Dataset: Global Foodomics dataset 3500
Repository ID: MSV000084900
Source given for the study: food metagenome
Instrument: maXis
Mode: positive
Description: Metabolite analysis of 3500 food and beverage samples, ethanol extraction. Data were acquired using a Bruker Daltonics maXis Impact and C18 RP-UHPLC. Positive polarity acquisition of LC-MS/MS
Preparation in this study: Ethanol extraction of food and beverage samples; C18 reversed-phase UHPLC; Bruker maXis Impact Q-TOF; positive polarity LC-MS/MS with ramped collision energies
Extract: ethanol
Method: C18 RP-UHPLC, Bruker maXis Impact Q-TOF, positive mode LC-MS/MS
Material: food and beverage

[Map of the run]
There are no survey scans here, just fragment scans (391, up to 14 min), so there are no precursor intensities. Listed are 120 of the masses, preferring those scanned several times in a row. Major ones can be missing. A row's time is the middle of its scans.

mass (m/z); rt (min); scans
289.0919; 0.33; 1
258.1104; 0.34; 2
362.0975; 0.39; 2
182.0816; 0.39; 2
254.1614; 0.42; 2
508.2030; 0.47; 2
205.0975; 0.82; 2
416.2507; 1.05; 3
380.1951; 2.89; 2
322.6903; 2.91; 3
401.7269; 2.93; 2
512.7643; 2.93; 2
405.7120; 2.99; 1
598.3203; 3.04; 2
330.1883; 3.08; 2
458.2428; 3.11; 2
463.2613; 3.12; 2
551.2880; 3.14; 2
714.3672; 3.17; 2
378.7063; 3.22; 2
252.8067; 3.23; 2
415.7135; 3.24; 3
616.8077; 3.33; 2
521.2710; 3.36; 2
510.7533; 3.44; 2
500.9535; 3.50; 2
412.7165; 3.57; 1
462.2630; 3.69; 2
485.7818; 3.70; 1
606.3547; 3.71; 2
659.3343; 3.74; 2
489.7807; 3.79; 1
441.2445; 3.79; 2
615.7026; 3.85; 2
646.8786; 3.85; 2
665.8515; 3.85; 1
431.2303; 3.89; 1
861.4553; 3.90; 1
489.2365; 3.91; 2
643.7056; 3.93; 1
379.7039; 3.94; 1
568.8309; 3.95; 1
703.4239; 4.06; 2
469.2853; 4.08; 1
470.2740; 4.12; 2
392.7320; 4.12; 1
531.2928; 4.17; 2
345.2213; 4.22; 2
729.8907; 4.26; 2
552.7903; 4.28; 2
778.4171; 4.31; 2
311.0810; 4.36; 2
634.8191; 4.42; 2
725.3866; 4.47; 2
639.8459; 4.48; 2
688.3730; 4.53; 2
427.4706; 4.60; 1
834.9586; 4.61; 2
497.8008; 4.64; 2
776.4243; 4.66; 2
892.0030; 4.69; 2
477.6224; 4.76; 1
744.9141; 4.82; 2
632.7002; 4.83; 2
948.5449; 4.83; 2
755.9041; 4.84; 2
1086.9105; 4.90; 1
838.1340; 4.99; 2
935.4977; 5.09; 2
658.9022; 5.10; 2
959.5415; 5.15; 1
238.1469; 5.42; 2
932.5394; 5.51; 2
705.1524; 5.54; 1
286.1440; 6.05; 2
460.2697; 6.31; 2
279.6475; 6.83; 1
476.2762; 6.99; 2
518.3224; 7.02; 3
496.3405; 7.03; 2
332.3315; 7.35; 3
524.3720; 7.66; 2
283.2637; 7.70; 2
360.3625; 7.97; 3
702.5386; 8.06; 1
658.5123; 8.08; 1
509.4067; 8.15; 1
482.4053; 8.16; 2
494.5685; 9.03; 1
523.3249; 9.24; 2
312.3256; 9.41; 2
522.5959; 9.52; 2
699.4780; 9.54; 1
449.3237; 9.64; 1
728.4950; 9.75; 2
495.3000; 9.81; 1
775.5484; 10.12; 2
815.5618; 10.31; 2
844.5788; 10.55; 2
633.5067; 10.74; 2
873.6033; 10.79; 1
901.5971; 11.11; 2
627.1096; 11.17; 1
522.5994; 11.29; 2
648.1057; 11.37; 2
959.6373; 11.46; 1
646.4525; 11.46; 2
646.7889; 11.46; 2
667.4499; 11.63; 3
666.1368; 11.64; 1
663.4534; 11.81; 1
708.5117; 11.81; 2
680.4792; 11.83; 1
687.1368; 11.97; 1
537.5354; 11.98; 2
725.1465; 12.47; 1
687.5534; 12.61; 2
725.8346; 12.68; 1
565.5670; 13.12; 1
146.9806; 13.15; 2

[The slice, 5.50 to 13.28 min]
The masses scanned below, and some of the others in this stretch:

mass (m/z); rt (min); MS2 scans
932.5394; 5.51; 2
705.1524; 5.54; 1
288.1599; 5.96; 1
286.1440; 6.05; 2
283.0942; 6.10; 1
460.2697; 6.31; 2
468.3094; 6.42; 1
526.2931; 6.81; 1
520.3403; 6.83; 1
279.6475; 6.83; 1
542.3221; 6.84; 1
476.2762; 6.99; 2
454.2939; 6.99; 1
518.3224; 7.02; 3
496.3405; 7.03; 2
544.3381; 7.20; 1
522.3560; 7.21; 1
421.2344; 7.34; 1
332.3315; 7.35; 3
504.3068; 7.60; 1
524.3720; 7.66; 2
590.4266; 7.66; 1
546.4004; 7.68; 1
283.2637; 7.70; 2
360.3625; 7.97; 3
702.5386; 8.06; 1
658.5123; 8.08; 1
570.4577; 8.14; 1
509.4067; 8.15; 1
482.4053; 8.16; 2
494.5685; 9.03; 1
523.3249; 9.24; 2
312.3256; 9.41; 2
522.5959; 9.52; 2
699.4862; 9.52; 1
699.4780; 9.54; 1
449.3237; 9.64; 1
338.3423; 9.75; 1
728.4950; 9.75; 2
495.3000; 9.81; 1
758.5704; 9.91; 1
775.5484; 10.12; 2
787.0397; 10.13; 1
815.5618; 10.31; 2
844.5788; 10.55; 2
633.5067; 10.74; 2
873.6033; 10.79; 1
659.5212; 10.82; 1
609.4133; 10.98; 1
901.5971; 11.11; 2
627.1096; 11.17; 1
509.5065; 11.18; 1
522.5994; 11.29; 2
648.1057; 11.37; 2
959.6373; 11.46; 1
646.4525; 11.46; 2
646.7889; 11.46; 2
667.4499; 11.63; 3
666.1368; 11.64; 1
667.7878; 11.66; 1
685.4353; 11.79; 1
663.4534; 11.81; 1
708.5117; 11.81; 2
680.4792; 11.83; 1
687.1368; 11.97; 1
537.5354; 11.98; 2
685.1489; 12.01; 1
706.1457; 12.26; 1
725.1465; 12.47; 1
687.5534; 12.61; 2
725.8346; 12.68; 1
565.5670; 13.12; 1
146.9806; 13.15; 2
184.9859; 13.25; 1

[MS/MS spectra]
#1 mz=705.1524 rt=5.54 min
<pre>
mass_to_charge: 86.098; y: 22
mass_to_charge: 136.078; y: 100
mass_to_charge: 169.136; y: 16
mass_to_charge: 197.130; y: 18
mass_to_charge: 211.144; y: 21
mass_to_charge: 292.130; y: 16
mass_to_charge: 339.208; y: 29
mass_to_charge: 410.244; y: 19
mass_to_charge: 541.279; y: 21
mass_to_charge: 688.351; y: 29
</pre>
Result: Not annotated.

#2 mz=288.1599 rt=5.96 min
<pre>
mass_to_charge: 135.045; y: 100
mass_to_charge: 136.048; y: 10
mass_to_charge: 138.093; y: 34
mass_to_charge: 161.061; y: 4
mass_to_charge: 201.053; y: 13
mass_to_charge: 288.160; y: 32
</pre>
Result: Ion formula probably C17H22NO3+. A better scan would help confirm this. Confidence 0.78.
Fragment ions: 135.045 C8H7O2+; 161.061 C10H9O2+; 288.160 C17H22NO3+ (precursor)

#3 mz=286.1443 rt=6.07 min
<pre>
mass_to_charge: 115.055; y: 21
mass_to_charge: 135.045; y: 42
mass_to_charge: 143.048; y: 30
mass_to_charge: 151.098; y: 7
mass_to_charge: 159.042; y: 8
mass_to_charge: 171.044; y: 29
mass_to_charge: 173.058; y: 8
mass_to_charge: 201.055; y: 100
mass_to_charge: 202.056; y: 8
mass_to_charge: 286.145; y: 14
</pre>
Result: Ion formula probably C17H20NO3+. A better scan would help confirm this. Confidence 0.86.
Fragment ions: 115.055 C9H7+; 135.045 C8H7O2+; 171.044 C11H7O2+; 201.055 C12H9O3+ (C5H11N lost); 286.145 C17H20NO3+ (precursor)

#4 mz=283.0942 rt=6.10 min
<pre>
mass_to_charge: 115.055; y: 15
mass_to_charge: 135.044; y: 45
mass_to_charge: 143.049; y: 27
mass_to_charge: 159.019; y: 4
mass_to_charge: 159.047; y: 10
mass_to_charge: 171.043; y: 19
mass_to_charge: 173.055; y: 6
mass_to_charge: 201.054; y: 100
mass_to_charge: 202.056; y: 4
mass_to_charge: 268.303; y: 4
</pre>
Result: Ion formula probably C15H16NaO4+. This ion alone may not settle the call. Confidence 0.65.
Fragment ions: 115.055 C9H7+; 135.044 C8H7O2+; 143.049 C10H7O+; 171.043 C9H8NaO2+; 201.054 C10H10NaO3+ (C5H6O lost)

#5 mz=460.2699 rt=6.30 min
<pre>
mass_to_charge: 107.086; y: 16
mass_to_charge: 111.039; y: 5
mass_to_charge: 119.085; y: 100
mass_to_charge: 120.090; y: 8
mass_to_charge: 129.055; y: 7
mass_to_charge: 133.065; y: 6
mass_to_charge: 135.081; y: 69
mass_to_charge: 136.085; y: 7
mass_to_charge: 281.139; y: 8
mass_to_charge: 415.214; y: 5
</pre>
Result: Small ions: 129.055 C6H9O3+, 107.086 C8H11+. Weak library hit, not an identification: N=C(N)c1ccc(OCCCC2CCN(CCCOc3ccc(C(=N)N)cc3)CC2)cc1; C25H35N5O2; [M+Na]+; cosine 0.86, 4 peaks.

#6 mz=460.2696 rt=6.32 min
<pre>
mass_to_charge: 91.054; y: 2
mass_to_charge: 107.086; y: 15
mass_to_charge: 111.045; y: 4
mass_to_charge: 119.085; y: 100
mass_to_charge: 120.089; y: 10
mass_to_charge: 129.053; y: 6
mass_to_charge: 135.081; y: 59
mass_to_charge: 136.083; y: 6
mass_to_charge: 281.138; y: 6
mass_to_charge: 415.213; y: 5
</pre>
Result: Small ions: 119.085 C9H11+, 107.086 C8H11+. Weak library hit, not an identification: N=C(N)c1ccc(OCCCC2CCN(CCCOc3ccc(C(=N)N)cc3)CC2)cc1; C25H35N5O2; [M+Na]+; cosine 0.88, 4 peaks.

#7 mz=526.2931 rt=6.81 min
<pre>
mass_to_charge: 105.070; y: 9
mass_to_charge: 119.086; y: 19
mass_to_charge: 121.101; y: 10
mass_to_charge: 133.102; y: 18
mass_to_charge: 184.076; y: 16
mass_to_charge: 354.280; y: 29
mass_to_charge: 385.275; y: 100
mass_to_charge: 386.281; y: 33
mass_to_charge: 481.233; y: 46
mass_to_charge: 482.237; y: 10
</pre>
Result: Ion formula probably C27H45NO7P+. Confidence 0.84. Likely class: Glycerophospholipids.
Fragment ions: 105.070 C8H9+; 119.086 C9H11+; 121.101 C9H13+; 133.102 C10H13+; 184.076 C12H10NO+; 354.280 C24H36NO+; 385.275 C25H37O3+

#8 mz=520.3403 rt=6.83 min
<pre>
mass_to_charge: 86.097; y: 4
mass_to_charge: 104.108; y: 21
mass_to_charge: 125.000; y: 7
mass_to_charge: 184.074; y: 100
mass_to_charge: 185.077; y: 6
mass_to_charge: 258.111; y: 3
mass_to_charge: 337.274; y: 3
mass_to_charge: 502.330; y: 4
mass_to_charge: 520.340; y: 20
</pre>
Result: LPC 18:2, C26H50NO7P, [M+H]+; lysophosphatidylcholine by its class-specific fragments.
Fragment ions: 104.108 C5H14NO+; 125.000 C2H6O4P+; 184.074 C5H15NO4P+; 520.340 C26H51NO7P+ (precursor)

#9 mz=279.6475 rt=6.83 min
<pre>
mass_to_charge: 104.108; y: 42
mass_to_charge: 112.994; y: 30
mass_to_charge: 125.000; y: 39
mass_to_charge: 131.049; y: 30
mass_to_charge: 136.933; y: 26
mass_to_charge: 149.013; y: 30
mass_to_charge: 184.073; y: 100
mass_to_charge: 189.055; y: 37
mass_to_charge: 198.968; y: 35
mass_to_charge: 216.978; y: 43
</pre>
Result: Likely inorganic or metal-containing ion. A better scan would help confirm this. Confidence 0.75.

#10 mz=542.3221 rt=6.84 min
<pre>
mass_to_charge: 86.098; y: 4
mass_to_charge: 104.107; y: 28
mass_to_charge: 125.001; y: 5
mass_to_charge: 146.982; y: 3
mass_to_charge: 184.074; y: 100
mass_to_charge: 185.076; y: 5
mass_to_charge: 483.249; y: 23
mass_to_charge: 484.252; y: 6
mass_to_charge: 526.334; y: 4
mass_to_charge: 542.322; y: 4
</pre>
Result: Elutes with scan 8, and together they fit one molecule, C26H50NO7P, as [M+H]+ there and [M+Na]+ here. That would make the ion C26H50NNaO7P+.
Fragment ions: 86.098 C5H12N+; 104.107 C5H14NO+; 483.249 C23H41NaO7P+ (C3H9N lost); 542.322 C26H50NNaO7P+ (precursor)

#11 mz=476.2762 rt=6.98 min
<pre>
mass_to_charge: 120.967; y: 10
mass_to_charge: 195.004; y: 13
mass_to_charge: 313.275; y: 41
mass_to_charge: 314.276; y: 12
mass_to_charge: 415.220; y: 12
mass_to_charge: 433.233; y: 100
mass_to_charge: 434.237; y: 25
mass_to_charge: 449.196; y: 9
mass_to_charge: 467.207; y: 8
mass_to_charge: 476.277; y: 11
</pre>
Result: A weak lead: LPE 16:0, C21H44NO7P, [M+Na]+.

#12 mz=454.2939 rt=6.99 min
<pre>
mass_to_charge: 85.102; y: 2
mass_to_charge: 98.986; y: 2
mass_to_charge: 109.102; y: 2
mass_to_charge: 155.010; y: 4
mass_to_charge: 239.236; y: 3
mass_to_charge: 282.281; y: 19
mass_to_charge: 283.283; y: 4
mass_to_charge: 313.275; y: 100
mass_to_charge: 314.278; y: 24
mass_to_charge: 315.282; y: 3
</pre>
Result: Appears at about the same time as scan 11, and the two masses fit one molecule, C21H44NO7P, as [M+Na]+ there and [M+H]+ here. Fragments are those of a lysophosphatidylethanolamine. Mass fits LPE 16:0, C21H44NO7P, as [M+H]+. Branching and the place of the chain on the backbone are not determined.
Fragment ions: 155.010 C3H8O5P+; 282.281 C18H36NO+; 313.275 C19H37O3+

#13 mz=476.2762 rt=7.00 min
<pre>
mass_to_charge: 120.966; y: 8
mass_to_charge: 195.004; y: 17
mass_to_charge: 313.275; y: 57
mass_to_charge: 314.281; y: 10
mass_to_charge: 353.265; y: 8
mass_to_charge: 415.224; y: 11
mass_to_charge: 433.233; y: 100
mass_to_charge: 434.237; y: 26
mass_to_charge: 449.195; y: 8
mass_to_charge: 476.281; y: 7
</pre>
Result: Appears at about the same time as scan 12, and the two masses fit one molecule, C21H44NO7P, as [M+H]+ there and [M+Na]+ here. A weak lead: LPE 16:0, C21H44NO7P, [M+Na]+.

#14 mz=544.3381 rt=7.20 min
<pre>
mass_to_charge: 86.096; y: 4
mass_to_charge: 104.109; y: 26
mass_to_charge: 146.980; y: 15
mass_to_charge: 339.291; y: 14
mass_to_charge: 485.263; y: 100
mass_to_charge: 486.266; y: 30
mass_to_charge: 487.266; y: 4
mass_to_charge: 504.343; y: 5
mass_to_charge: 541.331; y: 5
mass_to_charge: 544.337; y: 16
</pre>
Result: Ion formula C26H52NNaO7P+; adduct and structure open. A better scan would help confirm this.

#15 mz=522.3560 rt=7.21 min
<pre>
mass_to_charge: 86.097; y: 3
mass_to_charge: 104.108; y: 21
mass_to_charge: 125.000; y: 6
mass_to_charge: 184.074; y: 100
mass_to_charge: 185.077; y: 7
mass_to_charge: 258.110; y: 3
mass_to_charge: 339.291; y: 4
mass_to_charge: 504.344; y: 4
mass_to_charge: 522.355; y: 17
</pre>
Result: Level 3: LPC 18:1 | C26H52NO7P | [M+H]+.
Fragment ions: 104.108 C5H14NO+; 125.000 C2H6O4P+; 184.074 C5H15NO4P+; 339.291 C21H39O3+; 522.355 C26H53NO7P+ (precursor)

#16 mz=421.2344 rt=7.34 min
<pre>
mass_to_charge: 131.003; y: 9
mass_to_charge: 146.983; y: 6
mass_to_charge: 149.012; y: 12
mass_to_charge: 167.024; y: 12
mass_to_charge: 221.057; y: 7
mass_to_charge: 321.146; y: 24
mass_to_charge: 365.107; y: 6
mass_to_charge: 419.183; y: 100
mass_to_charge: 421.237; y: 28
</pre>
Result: Ion formula C18H39NaO7P+; adduct and structure open. A better scan would help confirm this.

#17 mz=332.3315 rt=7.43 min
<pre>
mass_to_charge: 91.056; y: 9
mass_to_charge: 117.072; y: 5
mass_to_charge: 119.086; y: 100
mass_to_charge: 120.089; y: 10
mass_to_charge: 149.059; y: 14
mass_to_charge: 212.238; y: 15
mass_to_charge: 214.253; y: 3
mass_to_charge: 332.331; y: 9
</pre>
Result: Likely dodecyl-[(4-ethylphenyl)methyl]-dimethylazanium, CCCCCCCCCCCC[N+](C)(C)Cc1ccc(CC)cc1 or a close isomer (C23H42N, [M]+). Confidence 0.75. Likely class: Benzene and substituted derivatives.
Fragment ions: 91.056 C7H7+; 119.086 C9H11+; 212.238 C14H30N+; 332.331 C23H42N+ (precursor)

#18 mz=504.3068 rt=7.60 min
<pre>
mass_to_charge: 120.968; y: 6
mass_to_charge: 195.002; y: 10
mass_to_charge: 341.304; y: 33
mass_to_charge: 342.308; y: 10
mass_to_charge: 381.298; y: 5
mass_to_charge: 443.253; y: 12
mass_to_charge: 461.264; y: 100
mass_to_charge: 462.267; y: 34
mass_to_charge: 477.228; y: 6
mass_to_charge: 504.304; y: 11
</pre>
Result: Ion formula C23H48NNaO7P+; adduct and structure open. A better scan would help confirm this.

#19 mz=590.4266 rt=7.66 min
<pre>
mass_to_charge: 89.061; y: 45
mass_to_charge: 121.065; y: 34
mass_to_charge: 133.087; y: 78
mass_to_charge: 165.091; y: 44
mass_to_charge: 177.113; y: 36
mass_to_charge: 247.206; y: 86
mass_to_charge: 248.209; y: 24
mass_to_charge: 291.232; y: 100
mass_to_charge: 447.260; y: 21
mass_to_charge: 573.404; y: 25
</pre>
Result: Tentatively CCCCCCCCCc1ccc(OCCOCCOCCOCCOCCOCCOCCOCCO)cc1 or a related isomer (C31H56O9, [M+NH4]+). Confidence 0.52. Likely class: Benzene and substituted derivatives.
Fragment ions: 121.065 C8H9O+; 247.206 C17H27O+; 291.232 C19H31O2+; 447.260 C22H39O9+; 573.404 C31H57O9+ (NH3 lost)
Possible structures for C31H56O9 [M+NH4]+ (probability): CCCCCCC(C)(C)c1ccc(OCCOCCOCCOCCOCCOCCOCCOCCO)cc1 (0.19); CCCCCCCCCc1ccc(OCCOCCOCCOCCOCCOCCOCCOCCO)cc1 (0.19); other (0.62)

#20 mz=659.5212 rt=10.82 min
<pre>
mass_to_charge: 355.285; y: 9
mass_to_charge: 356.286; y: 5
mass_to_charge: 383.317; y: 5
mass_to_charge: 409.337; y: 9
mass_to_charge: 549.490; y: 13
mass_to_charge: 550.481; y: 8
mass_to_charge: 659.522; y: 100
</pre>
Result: Ion C39H72NaO6+, likely [M+Na]+ of C39H72O6; structure open. Confidence 0.87. Likely class: Glycerolipids. A better scan would help confirm this.
Fragment ions: 383.317 C23H43O4+; 549.490 C35H65O4+; 659.522 C39H72NaO6+ (precursor)

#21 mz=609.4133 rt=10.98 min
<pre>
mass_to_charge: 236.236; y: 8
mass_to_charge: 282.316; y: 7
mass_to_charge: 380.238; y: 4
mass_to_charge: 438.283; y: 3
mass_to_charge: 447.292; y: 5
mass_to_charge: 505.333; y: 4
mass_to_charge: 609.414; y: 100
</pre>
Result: Ion formula probably C36H58NaO6+. This ion alone may not settle the call.

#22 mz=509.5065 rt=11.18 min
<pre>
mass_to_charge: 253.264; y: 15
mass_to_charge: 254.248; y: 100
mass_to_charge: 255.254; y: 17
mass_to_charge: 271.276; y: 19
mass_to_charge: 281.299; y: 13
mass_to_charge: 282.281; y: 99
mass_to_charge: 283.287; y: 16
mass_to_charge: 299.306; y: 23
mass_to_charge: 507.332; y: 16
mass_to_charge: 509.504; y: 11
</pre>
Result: Ion formula C32H65N2O2+; adduct and structure open.

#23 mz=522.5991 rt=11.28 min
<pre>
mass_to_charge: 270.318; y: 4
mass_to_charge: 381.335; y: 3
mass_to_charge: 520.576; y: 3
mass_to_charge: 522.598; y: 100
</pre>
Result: Ion formula probably C36H76N+.

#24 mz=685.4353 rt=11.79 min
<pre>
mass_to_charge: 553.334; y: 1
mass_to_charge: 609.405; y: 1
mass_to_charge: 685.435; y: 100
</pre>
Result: Ion formula probably C42H63NaO4P+. This ion alone may not settle the call.

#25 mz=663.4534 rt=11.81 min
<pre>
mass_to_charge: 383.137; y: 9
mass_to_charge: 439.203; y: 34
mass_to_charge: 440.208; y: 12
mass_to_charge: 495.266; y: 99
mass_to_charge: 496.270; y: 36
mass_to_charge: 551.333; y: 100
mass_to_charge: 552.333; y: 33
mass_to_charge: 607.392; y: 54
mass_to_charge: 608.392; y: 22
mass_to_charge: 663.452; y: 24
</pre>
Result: Tris(2,4-di-tert-butylphenyl)phosphate, C42H63O4P, [M+H]+, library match (level 2). SMILES CC(C)(C)c1ccc(OP(=O)(Oc2ccc(C(C)(C)C)cc2C(C)(C)C)Oc2ccc(C(C)(C)C)cc2C(C)(C)C)c(C(C)(C)C)c1. (Organic acids and derivatives / Organic phosphoric acids and derivatives).
Fragment ions: 551.333 C34H48O4P+; 607.392 C38H56O4P+ (C4H8 lost); 663.452 C42H64O4P+ (precursor)

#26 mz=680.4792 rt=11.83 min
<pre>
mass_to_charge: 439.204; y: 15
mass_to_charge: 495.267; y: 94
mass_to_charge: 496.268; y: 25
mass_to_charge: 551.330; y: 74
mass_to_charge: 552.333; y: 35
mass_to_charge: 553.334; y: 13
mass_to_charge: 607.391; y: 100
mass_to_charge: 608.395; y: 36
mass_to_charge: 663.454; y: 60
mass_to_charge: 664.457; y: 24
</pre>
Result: Comes out with scan 25, and the two masses fit one molecule, C42H63O4P, as [M+H]+ there and [M+NH4]+ here. The ion is then C42H67NO4P+.

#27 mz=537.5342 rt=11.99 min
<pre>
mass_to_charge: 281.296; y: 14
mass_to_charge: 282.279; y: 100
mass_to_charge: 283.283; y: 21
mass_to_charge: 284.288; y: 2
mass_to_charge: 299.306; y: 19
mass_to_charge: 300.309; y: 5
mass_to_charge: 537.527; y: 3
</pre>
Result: Ion formula C34H69N2O2+; adduct and structure open.

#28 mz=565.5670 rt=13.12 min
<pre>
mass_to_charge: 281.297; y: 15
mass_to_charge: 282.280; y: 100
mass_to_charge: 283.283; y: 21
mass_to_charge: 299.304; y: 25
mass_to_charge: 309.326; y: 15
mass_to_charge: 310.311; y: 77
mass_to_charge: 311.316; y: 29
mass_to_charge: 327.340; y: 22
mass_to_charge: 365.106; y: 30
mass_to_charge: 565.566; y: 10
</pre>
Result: Likely N-[2-(hexadecanoylamino)ethyl]octadecanamide, CCCCCCCCCCCCCCCCCC(=O)NCCNC(=O)CCCCCCCCCCCCCCC or a close isomer (C36H72N2O2, [M+H]+). Confidence 0.71. Likely class: Fatty Acyls. A better scan would help confirm this.
Fragment ions: 281.297 C18H37N2+; 282.280 C18H36NO+; 310.311 C20H40NO+; 327.340 C20H43N2O+; 565.566 C36H73N2O2+ (precursor)

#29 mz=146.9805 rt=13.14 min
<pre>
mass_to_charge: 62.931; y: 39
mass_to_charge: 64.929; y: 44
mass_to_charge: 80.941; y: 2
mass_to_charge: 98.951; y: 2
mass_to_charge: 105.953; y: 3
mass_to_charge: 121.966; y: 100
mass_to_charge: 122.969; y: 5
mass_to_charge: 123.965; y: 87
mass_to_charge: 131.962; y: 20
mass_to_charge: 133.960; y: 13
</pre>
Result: Likely inorganic or metal-containing ion. Confidence 0.80.

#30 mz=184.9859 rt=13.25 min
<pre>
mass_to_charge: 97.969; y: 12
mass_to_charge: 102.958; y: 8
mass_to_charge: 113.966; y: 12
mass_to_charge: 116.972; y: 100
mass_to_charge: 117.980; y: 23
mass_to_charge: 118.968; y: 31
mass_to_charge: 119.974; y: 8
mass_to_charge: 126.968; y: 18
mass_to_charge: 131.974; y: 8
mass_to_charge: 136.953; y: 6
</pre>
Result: Likely inorganic or metal-containing ion. Confidence 0.80.

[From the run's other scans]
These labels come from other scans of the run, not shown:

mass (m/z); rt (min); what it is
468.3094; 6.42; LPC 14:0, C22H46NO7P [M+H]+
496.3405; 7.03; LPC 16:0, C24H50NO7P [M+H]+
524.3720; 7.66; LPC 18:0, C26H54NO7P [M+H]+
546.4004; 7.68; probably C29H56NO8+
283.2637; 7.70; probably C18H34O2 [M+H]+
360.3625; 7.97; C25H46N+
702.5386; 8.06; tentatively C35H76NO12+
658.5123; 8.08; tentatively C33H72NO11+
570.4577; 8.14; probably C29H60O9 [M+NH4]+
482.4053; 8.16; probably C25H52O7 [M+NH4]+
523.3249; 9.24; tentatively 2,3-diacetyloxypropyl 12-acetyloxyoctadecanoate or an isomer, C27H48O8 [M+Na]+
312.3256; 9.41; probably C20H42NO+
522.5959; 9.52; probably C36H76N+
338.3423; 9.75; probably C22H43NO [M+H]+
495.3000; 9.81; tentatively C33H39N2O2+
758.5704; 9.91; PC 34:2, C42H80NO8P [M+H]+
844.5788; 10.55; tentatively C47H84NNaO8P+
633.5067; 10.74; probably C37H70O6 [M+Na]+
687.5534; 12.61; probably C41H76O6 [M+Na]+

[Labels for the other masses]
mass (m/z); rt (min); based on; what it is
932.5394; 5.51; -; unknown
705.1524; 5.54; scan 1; unknown
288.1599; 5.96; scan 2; tentatively C17H22NO3+
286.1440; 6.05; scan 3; tentatively C17H20NO3+
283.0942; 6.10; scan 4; tentatively C15H16NaO4+
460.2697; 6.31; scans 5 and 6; unknown
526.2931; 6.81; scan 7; tentatively C27H45NO7P+
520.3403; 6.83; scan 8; LPC 18:2, C26H50NO7P [M+H]+
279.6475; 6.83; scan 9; probably an inorganic or metal-containing ion
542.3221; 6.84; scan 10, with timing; probably [M+Na]+ of the molecule that gives 520.3403 (LPC 18:2)
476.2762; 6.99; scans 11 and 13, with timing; probably [M+Na]+ of the molecule that gives 454.2939 (LPE 16:0)
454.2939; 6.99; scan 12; LPE 16:0, C21H44NO7P [M+H]+
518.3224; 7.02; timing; probably [M+Na]+ of the molecule that gives 496.3405 (LPC 16:0)
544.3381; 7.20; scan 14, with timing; probably [M+Na]+ of the molecule that gives 522.3560 (LPC 18:1)
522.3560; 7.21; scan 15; LPC 18:1, C26H52NO7P [M+H]+
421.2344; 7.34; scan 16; probably C18H39NaO7P+
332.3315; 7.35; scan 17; likely dodecyl-[(4-ethylphenyl)methyl]-dimethylazanium or an isomer, C23H42N [M]+, usually a lab contaminant
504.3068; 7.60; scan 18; probably C23H48NNaO7P+
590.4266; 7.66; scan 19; tentatively CCCCCCCCCc1ccc(OCCOCCOCCOCCOCCOCCOCCOCCO)cc1 or an isomer, C31H56O9 [M+NH4]+, usually a lab contaminant
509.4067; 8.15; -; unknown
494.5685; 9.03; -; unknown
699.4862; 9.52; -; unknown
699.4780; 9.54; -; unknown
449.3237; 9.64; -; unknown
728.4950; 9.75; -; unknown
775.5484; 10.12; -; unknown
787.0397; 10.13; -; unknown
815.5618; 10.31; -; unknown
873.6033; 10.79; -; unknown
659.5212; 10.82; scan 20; probably C39H72O6 [M+Na]+
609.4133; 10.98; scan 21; tentatively C36H58NaO6+
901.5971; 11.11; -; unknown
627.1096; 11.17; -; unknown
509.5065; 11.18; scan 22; probably C32H65N2O2+
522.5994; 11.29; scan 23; tentatively C36H76N+
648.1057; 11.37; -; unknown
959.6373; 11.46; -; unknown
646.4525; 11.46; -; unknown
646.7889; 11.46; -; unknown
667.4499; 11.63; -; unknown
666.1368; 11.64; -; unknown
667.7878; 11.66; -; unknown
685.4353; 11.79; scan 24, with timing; probably [M+Na]+ of the molecule that gives 663.4534 (putatively Tris(2,4-di-tert-butylphenyl)phosphate), usually a lab contaminant
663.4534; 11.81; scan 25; putatively Tris(2,4-di-tert-butylphenyl)phosphate, C42H63O4P [M+H]+, usually a lab contaminant
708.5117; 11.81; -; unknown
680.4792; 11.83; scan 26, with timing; probably [M+NH4]+ of the molecule that gives 663.4534 (putatively Tris(2,4-di-tert-butylphenyl)phosphate), usually a lab contaminant
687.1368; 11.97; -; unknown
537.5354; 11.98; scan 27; probably C34H69N2O2+
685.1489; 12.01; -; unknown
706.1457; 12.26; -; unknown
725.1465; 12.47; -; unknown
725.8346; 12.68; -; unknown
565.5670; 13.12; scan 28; likely N-[2-(hexadecanoylamino)ethyl]octadecanamide or an isomer, C36H72N2O2 [M+H]+, usually a lab contaminant
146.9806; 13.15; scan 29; probably an inorganic or metal-containing ion
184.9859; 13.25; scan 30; probably an inorganic or metal-containing ion

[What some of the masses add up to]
- At 6.83 min, 2 masses probably come from one molecule, LPC 18:2 (C26H50NO7P): 520.3403 [M+H]+ and 542.3221 [M+Na]+.
- At 6.99 min, 2 masses probably come from one molecule, LPE 16:0 (C21H44NO7P): 454.2939 [M+H]+ and 476.2762 [M+Na]+.
- At 7.03 min, 2 masses probably come from one molecule, LPC 16:0 (C24H50NO7P): 496.3405 [M+H]+ and 518.3224 [M+Na]+.
- At 7.21 min, 2 masses probably come from one molecule, LPC 18:1 (C26H52NO7P): 522.3560 [M+H]+ and 544.3381 [M+Na]+.
- At 11.81 min, 3 masses probably come from one molecule, putatively Tris(2,4-di-tert-butylphenyl)phosphate (C42H63O4P), usually a lab contaminant: 663.4534 [M+H]+, 685.4353 [M+Na]+ and 680.4792 [M+NH4]+.